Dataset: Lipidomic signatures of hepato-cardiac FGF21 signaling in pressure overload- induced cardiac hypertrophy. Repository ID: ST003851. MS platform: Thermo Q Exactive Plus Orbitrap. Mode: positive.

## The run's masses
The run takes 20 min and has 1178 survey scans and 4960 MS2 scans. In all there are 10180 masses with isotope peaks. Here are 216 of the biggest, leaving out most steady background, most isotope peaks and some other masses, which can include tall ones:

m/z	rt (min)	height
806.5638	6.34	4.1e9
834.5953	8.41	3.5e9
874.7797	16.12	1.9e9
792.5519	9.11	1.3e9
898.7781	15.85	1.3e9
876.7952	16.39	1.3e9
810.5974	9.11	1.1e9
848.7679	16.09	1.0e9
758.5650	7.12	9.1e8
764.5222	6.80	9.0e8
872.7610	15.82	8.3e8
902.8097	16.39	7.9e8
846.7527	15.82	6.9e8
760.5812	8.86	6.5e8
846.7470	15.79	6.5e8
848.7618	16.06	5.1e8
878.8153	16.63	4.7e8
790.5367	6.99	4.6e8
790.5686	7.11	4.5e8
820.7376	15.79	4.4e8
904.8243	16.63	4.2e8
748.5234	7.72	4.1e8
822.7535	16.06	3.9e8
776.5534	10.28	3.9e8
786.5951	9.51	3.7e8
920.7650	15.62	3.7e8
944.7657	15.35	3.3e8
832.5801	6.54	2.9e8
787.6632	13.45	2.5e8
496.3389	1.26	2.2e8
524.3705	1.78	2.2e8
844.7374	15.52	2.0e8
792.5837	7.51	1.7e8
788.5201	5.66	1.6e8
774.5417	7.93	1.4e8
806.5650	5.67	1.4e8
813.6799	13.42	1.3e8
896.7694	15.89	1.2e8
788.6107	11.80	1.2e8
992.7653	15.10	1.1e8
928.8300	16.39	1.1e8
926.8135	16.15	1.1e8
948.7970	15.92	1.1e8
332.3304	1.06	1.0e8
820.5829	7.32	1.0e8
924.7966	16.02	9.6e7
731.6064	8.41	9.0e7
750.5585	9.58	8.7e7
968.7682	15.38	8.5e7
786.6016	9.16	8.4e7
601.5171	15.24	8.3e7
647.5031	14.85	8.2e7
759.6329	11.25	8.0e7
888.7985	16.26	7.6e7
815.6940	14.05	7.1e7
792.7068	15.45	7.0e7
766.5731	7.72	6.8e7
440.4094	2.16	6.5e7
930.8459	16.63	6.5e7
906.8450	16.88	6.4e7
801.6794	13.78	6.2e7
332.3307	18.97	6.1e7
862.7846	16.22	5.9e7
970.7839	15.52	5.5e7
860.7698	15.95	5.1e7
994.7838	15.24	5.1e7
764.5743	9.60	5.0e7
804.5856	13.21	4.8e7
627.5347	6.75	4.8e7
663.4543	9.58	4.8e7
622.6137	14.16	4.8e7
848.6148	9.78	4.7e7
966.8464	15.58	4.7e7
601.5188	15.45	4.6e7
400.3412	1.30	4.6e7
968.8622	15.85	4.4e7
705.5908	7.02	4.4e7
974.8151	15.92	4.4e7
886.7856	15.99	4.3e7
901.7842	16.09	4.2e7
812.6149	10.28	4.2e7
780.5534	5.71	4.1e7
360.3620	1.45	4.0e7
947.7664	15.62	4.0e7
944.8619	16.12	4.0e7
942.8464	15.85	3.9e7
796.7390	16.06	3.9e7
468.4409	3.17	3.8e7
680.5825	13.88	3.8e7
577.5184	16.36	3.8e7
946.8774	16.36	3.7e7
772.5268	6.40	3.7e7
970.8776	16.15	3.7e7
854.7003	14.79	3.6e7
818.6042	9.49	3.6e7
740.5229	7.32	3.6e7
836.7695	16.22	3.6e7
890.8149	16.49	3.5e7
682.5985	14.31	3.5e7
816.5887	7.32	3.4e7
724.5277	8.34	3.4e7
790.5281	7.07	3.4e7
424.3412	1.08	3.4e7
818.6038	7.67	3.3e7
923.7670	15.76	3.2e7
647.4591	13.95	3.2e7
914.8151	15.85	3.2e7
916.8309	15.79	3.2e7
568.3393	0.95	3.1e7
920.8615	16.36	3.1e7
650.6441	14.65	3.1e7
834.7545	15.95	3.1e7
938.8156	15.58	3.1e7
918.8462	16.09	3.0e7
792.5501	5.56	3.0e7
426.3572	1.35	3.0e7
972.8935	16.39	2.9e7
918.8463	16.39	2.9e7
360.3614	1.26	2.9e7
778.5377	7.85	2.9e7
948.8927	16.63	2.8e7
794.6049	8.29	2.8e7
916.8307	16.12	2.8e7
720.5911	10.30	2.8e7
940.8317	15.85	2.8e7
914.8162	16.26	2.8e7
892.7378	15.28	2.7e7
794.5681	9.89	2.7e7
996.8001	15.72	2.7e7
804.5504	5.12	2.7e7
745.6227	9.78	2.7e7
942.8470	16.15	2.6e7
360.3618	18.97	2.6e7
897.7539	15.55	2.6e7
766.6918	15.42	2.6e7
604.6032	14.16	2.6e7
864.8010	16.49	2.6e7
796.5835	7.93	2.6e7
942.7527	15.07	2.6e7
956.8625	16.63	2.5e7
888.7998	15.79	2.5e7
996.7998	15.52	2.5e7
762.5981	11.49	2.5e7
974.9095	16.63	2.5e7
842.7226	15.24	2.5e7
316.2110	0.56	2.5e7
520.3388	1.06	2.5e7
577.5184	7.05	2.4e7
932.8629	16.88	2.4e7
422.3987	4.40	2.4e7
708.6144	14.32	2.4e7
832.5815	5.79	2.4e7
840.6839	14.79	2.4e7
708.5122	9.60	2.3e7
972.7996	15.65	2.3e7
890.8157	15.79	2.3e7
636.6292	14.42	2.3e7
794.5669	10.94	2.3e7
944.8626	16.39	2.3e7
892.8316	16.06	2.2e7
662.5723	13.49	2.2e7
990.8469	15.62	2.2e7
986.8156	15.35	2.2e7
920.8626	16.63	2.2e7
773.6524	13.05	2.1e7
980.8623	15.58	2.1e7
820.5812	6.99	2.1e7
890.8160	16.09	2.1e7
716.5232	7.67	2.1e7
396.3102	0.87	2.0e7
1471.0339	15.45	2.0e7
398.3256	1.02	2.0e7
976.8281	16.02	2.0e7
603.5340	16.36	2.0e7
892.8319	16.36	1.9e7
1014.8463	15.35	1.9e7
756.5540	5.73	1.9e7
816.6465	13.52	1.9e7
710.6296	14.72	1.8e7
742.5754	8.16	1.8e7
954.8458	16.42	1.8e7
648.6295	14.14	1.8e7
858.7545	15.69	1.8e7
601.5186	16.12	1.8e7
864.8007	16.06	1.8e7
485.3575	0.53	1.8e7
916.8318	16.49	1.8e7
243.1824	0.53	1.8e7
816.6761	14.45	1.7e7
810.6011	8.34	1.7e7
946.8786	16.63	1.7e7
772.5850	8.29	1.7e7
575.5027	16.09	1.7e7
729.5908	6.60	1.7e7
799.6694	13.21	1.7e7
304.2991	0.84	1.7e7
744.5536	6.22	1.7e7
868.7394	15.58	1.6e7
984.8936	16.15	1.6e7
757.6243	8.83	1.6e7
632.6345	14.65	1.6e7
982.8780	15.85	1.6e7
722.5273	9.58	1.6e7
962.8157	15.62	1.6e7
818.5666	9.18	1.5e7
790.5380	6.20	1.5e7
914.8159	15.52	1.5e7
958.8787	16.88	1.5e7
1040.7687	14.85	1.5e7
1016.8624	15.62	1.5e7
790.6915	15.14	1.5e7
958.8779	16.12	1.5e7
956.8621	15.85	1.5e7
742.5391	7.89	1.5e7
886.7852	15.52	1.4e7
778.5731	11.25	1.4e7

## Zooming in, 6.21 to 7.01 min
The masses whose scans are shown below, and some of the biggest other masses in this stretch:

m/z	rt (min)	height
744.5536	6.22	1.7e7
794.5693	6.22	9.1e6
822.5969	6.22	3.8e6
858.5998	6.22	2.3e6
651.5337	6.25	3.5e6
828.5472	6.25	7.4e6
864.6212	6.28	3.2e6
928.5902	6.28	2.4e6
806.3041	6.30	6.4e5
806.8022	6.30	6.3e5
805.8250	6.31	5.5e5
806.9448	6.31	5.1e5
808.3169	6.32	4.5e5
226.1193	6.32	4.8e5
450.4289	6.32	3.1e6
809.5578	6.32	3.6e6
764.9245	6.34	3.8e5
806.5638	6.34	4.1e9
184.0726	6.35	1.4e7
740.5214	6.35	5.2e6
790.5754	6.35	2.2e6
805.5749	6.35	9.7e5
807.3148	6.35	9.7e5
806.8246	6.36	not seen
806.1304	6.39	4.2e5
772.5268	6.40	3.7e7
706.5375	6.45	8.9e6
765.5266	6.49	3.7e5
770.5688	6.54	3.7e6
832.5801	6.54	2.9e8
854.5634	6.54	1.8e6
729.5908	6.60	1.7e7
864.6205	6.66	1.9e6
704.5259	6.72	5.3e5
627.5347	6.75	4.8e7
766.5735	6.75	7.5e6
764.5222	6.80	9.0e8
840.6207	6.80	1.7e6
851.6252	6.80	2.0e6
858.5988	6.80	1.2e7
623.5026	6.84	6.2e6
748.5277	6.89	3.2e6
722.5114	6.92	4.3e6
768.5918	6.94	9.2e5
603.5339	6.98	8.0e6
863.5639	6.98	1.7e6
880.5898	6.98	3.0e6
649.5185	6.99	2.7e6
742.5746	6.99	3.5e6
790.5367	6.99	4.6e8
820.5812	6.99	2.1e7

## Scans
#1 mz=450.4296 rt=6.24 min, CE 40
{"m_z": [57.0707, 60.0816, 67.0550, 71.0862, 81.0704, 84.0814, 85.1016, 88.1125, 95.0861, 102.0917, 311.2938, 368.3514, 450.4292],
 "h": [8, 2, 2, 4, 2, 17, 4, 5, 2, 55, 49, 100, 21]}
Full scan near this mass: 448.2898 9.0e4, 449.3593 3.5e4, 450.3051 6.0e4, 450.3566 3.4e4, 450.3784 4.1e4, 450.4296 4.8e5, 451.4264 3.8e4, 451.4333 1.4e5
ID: The ion is C29H56NO2+.
Peak assignments:
- 57.0707 C4H9+
- 71.0862 C5H11+
- 84.0814 C5H10N+
- 88.1125 C5H14N+
- 102.0917 C5H12NO+
- 311.2938 C20H39O2+
- 368.3514 C23H46NO2+
- 450.4292 C29H56NO2+ (precursor)

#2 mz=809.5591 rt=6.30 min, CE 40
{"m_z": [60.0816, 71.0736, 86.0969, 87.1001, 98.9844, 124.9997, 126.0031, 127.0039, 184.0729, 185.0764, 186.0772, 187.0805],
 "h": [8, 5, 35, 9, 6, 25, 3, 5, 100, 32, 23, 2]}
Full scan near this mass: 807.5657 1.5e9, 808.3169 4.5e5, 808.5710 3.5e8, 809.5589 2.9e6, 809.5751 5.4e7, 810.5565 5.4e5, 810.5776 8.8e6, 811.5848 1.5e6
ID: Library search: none. No formula scored well. By mass alone: 86.0969 C5H12N+, 60.0816 C3H10N+. The spectrum may be mixed.

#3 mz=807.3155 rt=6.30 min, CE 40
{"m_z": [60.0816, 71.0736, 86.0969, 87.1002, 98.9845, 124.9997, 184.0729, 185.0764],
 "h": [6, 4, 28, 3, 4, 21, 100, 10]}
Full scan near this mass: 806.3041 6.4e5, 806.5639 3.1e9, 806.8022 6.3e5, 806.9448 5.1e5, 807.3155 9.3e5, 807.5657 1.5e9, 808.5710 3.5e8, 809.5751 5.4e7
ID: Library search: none. No formula scored well. By mass alone: 86.0969 C5H12N+, 60.0816 C3H10N+. The spectrum may be mixed.

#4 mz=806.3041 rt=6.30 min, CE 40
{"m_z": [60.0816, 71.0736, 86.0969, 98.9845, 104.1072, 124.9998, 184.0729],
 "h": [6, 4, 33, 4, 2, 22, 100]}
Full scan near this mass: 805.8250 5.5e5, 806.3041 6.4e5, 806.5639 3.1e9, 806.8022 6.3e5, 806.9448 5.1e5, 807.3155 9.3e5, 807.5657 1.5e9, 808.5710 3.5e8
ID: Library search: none. No formula scored well. By mass alone: 86.0969 C5H12N+, 60.0816 C3H10N+. The spectrum may be mixed.

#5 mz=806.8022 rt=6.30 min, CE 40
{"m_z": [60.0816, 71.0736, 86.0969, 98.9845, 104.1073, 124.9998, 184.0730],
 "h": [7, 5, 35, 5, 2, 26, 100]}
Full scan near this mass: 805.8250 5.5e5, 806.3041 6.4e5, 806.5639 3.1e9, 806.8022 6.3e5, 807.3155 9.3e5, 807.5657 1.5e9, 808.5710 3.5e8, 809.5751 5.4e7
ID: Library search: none. No formula scored well. By mass alone: 86.0969 C5H12N+, 60.0816 C3H10N+. The spectrum may be mixed.

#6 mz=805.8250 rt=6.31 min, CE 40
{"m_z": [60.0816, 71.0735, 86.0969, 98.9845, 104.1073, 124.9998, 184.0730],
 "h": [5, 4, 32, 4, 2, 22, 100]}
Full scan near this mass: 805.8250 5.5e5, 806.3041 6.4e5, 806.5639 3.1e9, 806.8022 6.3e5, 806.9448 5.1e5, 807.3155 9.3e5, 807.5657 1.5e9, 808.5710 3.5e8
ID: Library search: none. No formula scored well. By mass alone: 86.0969 C5H12N+, 60.0816 C3H10N+. The spectrum may be mixed.

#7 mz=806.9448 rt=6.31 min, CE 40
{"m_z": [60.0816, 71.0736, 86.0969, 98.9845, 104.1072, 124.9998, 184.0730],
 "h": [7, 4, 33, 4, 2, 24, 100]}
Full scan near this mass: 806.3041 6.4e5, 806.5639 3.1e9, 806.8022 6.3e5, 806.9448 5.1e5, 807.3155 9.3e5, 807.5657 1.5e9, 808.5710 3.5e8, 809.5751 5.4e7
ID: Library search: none. No formula scored well. By mass alone: 86.0969 C5H12N+, 60.0816 C3H10N+. The spectrum may be mixed.

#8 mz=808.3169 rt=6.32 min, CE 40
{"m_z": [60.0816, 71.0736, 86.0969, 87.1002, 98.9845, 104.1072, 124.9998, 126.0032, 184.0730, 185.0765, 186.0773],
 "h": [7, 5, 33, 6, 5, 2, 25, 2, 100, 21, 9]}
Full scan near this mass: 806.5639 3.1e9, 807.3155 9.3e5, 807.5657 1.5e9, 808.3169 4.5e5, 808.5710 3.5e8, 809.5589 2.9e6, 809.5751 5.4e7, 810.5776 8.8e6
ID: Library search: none. No formula scored well. By mass alone: 86.0969 C5H12N+, 60.0816 C3H10N+. The spectrum may be mixed.

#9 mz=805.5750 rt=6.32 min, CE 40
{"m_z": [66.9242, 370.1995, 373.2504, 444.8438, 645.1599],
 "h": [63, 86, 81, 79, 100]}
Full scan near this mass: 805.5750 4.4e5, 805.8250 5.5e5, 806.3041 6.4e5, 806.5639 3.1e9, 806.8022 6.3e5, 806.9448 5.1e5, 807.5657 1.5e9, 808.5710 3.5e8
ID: Ion formula probably C42H82N2O10P+. A better scan would help confirm this. Much of the strong signal is not assigned to this ion. The spectrum may be mixed.

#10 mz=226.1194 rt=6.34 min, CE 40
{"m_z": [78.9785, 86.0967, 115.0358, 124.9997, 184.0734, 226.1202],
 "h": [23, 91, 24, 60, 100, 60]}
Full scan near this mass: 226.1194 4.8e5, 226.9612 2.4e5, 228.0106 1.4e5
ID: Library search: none. Candidate ion formulas, none certain: C8H21NO4P+, score 0.12. Precursor loses C3H6 to 184.0734. By mass alone: 86.0967 C5H12N+.

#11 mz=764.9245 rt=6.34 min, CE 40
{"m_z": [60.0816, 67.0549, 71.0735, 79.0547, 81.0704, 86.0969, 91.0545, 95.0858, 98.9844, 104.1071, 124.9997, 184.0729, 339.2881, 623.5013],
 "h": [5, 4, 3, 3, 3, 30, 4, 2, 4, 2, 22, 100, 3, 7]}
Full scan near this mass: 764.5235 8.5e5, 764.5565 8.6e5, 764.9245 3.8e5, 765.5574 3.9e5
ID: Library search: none. No formula scored well. By mass alone: 86.0969 C5H12N+, 60.0816 C3H10N+. The spectrum may be mixed.

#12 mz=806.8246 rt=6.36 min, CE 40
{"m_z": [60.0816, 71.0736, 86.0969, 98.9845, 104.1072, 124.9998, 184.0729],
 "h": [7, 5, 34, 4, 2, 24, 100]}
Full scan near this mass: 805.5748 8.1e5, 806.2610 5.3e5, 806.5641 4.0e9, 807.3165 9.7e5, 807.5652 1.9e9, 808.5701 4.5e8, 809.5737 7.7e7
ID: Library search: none. No formula scored well. By mass alone: 86.0969 C5H12N+, 60.0816 C3H10N+.

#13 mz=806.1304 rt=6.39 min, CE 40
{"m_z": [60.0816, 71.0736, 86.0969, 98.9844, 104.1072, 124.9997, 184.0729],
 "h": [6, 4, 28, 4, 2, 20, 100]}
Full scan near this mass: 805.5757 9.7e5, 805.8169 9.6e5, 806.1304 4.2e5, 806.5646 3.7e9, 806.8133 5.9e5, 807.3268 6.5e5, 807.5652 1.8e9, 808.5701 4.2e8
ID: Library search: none. No formula scored well. By mass alone: 86.0969 C5H12N+, 60.0816 C3H10N+. The spectrum may be mixed.

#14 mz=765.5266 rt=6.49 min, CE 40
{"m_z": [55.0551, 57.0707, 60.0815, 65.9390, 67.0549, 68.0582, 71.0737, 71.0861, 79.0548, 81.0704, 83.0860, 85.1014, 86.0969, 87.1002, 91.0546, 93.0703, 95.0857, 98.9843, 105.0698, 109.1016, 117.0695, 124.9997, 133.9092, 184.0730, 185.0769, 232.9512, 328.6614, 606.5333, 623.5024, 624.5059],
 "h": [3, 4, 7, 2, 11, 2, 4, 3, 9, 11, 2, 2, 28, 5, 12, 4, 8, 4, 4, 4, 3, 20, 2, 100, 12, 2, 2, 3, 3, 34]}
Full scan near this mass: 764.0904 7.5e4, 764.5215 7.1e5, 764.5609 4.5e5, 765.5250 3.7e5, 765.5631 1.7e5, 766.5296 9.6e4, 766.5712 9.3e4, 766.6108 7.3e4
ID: The ion is C43H75NO8P+. Likely class: Glycerophospholipids. What was isolated is the M+1 isotope of that ion.

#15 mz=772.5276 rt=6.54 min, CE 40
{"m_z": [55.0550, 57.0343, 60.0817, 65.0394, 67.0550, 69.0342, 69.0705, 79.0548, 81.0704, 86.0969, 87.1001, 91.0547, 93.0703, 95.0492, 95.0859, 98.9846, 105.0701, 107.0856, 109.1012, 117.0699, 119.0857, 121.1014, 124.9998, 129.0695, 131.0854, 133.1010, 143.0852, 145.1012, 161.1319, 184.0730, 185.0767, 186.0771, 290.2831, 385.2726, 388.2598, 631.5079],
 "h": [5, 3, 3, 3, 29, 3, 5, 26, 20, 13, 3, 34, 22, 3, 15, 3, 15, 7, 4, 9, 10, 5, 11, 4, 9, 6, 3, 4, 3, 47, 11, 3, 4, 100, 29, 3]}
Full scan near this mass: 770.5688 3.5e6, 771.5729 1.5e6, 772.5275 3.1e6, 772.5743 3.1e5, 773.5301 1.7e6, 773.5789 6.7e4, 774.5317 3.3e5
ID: Likely formula C45H74NO7P ([M+H]+, ion C45H75NO7P+).
Peak assignments:
- 55.0550 C4H7+
- 67.0550 C5H7+
- 69.0705 C5H9+
- 79.0548 C6H7+
- 81.0704 C6H9+
- 86.0969 C5H12N+
- 91.0547 C7H7+
- 93.0703 C7H9+
- 95.0859 C7H11+
- 105.0701 C8H9+
- 107.0856 C8H11+
- 109.1012 C8H13+
- 117.0699 C9H9+
- 119.0857 C9H11+
- 121.1014 C9H13+
- 124.9998 C2H6O4P+
- 131.0854 C10H11+
- 133.1010 C10H13+
- 145.1012 C11H13+
- 184.0730 C5H15NO4P+
- 388.2598 C24H36O4+•

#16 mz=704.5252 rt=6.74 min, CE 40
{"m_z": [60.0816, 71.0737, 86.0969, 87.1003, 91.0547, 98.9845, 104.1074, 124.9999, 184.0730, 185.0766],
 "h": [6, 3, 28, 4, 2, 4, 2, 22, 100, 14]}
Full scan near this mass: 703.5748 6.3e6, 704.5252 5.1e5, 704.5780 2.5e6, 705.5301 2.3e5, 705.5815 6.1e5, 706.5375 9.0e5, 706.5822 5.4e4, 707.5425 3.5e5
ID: Likely formula C38H74NO8P ([M+H]+, ion C38H75NO8P+). Likely class: Glycerophospholipids.
Peak assignments:
- 60.0816 C3H10N+
- 86.0969 C5H12N+
- 98.9845 H4O4P+
- 124.9999 C2H6O4P+
- 184.0730 C5H15NO4P+

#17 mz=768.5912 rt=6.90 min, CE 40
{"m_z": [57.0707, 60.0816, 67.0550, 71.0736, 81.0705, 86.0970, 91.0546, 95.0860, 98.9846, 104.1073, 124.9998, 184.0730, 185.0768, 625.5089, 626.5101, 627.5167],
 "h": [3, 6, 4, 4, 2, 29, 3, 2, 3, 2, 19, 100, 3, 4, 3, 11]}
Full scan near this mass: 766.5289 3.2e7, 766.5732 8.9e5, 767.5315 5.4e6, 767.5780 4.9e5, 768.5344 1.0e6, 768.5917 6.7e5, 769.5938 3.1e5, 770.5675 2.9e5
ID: The ion is C44H83NO7P+. Likely class: Glycerophospholipids.
Peak assignments:
- 60.0816 C3H10N+
- 86.0970 C5H12N+
- 124.9998 C2H6O4P+
- 184.0730 C5H15NO4P+
- 627.5167 C37H72O5P+

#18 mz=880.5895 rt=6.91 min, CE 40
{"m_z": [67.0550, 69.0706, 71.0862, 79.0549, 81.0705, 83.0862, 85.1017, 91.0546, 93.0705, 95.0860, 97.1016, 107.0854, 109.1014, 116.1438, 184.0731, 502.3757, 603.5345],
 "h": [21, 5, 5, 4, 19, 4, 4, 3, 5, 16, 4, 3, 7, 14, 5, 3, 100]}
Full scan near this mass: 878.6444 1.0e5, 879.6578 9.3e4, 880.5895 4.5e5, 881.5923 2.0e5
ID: Likely formula C45H83O13P ([M+NH4]+, ion C45H87NO13P+). Likely class: Glycerophospholipids.
Peak assignments:
- 67.0550 C5H7+
- 69.0706 C5H9+
- 71.0862 C5H11+
- 79.0549 C6H7+
- 81.0705 C6H9+
- 85.1017 C6H13+
- 93.0705 C7H9+
- 95.0860 C7H11+
- 109.1014 C8H13+
- 184.0731 C5H15NO4P+
- 603.5345 C39H71O4+

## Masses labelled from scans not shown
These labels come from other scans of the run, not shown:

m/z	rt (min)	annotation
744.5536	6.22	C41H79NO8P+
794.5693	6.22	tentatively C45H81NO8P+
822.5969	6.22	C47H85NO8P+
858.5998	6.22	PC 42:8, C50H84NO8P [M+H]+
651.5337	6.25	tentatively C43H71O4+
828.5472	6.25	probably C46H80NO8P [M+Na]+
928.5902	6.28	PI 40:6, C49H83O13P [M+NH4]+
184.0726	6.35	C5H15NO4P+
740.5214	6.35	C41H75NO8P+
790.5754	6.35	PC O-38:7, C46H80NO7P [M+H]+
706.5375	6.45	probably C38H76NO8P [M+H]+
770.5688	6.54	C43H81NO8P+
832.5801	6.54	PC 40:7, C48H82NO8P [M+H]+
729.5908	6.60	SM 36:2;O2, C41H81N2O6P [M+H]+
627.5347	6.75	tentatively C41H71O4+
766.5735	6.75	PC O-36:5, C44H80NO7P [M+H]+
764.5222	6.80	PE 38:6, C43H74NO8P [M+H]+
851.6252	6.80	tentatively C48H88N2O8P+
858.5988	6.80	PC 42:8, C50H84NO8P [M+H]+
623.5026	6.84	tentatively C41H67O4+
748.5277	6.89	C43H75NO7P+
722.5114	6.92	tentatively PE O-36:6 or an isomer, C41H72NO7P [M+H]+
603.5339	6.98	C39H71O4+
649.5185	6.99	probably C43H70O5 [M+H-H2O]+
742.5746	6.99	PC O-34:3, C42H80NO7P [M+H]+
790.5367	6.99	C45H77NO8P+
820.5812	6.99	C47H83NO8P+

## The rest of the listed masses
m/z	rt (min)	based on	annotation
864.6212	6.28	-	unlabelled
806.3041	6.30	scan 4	unlabelled
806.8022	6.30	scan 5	unlabelled
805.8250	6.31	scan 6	unlabelled
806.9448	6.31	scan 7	unlabelled
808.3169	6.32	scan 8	unlabelled
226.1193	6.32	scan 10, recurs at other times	unlabelled (perhaps background, or a peak's tail)
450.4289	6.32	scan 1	C29H56NO2+
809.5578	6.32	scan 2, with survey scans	probably an isotope peak of 806.5638
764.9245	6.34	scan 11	unlabelled
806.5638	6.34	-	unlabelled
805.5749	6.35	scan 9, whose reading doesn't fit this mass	unlabelled
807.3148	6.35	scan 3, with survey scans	probably an isotope peak of 806.8145
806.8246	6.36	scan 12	unlabelled
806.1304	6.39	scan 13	unlabelled
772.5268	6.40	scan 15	probably C45H74NO7P [M+H]+
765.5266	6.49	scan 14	perhaps an isotope peak of C43H75NO8P+
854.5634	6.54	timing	probably [M+Na]+ of the molecule that gives 832.5801 (PC 40:7)
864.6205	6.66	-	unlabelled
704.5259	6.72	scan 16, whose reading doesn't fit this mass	unlabelled
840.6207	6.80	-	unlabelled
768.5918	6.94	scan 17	C44H83NO7P+
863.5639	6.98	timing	probably [M+H]+ of the molecule that gives 880.5898 (C45H83O13P)
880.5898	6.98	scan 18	probably C45H83O13P [M+NH4]+

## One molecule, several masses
- At 6.54 min, 2 masses probably come from one molecule, PC 40:7 (C48H82NO8P): 832.5801 [M+H]+ and 854.5634 [M+Na]+.
- At 6.98 min, 2 masses probably come from one molecule, C45H83O13P: 880.5898 [M+NH4]+ and 863.5639 [M+H]+.